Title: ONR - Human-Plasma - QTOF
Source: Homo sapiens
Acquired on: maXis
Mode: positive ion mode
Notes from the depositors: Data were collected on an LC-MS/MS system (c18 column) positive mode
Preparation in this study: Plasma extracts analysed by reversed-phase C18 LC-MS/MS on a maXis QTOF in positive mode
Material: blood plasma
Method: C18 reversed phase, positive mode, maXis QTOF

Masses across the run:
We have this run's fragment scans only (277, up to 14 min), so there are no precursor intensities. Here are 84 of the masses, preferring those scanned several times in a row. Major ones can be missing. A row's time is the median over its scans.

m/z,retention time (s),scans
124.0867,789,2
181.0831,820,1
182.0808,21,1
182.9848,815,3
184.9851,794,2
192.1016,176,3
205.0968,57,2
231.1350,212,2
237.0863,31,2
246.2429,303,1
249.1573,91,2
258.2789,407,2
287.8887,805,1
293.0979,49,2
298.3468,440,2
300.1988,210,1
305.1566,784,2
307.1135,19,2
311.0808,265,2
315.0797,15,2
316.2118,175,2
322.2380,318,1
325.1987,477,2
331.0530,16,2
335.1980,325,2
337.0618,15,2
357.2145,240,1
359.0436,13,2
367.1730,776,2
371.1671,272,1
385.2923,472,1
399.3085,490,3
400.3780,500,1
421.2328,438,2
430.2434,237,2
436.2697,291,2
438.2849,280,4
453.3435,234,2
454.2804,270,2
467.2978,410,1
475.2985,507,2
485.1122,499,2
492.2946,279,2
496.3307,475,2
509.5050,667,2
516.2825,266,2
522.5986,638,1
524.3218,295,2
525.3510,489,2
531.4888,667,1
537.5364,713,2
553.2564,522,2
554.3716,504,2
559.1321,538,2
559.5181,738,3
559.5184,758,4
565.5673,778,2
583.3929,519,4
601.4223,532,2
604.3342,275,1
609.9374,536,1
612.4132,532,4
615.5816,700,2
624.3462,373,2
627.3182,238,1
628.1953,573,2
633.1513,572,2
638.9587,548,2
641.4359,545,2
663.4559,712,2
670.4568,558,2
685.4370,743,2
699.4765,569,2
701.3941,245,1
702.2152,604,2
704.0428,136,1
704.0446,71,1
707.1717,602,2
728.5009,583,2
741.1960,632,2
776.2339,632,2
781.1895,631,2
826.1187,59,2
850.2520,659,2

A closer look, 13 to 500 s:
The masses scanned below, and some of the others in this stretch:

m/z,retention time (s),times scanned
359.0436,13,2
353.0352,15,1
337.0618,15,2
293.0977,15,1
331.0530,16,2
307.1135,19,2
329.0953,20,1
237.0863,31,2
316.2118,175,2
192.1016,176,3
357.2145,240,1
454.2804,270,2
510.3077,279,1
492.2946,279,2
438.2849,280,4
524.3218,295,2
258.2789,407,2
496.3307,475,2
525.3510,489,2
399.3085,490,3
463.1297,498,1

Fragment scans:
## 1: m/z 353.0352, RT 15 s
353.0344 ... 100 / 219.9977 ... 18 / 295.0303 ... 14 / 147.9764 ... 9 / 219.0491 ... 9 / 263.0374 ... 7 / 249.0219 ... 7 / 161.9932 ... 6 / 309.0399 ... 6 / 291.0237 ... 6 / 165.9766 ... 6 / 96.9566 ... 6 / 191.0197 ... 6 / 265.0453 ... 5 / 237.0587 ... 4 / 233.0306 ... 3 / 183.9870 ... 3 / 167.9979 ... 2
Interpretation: Best ion formula, uncertain: C10H15KN2NaO8+. This ion alone may not settle the call.
Peak assignments: 353.0344 = C10H15KN2NaO8+ (precursor) | 295.0303 = C8H13KN2NaO6+ | 265.0453 = C9H15KNaO5+ | 237.0587 = C6H14NaO8+ | 233.0306 = C7H11KN2NaO3+ | 219.9977 = C6H8KNNaO4+ | 167.9979 = C9H5KO+•

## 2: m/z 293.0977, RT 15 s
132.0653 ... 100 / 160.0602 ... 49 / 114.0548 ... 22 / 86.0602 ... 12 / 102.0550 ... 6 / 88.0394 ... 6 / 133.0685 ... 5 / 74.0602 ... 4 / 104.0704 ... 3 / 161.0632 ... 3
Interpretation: Neutral formula C10H16N2O8 ([M+H]+); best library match EDTA, SMILES C(C(=O)O)N(CCN(CC(=O)O)CC(=O)O)CC(=O)O. A positional isomer or stereoisomer could give the same spectrum.
Peak assignments: 160.0602 = C6H10NO4+ | 132.0653 = C5H10NO3+ | 114.0548 = C5H8NO2+ | 104.0704 = C4H10NO2+ | 102.0550 = C4H8NO2+ | 88.0394 = C3H6NO2+ | 86.0602 = C4H8NO+ | 74.0602 = C3H8NO+

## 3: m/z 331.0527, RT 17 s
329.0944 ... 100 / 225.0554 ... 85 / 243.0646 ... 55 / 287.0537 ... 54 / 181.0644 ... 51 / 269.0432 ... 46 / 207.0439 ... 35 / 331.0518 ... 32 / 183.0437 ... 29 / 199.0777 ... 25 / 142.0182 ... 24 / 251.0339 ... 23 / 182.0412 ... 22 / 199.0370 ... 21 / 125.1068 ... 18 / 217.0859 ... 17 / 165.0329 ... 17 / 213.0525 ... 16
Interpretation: Comes out with scan 2, and together they fit one molecule, C10H16N2O8, as [M+H]+ there and [M+K]+ here. Going by this scan only: Reads as metal adduct ion.

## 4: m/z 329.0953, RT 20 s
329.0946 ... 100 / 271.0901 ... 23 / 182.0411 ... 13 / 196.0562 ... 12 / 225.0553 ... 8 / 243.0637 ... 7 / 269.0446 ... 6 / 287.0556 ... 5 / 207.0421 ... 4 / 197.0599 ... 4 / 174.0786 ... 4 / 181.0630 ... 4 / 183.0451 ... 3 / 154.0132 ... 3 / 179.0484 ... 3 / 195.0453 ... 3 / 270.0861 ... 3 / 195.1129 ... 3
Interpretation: Likely formula C11H18N2O8 ([M+Na]+, ion C11H18N2NaO8+).

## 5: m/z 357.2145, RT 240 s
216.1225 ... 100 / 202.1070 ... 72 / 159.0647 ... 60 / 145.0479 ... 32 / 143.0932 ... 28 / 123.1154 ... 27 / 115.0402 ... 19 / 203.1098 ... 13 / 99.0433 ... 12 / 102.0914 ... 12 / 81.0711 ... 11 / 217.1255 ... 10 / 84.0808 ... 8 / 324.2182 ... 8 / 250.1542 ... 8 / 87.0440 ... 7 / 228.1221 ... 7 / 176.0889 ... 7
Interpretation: Probably not a sample metabolite as such: magnesium adduct ion, MgC17H34N2O2Cl+.

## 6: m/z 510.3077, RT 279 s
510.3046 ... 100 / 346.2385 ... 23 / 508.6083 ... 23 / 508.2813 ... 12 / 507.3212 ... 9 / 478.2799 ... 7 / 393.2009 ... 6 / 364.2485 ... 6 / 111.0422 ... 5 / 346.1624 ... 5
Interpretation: Best ion formula, uncertain: C27H44NO8+. This scan alone may not settle the call.

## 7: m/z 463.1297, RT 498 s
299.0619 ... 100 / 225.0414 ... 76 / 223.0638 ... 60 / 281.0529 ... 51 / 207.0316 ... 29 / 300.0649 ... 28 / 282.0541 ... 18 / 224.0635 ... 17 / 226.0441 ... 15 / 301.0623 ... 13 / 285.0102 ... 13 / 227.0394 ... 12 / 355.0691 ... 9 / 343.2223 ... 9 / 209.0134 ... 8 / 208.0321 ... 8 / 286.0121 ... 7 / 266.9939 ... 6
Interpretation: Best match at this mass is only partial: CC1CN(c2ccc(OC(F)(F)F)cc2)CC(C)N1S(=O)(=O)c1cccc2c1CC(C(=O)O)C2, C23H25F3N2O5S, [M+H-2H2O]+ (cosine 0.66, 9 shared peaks).

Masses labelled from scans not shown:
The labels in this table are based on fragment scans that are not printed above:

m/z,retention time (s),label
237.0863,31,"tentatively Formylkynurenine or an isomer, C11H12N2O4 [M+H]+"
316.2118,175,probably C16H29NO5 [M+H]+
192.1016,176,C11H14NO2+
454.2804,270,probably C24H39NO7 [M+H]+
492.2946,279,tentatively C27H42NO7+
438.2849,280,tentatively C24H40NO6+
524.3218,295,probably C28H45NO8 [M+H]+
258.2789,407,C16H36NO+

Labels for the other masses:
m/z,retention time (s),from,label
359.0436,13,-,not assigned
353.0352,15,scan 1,tentatively C10H15KN2NaO8+
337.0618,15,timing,"probably [M+2Na-H]+ of the molecule that gives 293.0977 (putatively EDTA), usually a lab contaminant"
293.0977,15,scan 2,"putatively EDTA, C10H16N2O8 [M+H]+, usually a lab contaminant"
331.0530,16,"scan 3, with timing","probably [M+K]+ of the molecule that gives 293.0977 (putatively EDTA), usually a lab contaminant"
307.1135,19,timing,probably [M+H]+ of the molecule that gives 329.0953 (C11H18N2O8)
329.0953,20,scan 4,probably C11H18N2O8 [M+Na]+
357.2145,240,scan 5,probably a magnesium adduct ion
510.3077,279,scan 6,tentatively C27H44NO8+
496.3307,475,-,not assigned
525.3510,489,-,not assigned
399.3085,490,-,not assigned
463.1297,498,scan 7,not assigned

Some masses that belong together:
- At 15 s, 3 masses probably come from one molecule, putatively EDTA (C10H16N2O8), usually a lab contaminant: 293.0977 [M+H]+, 331.0530 [M+K]+ and 337.0618 [M+2Na-H]+.
- At 20 s, 2 masses probably come from one molecule, C11H18N2O8: 329.0953 [M+Na]+ and 307.1135 [M+H]+.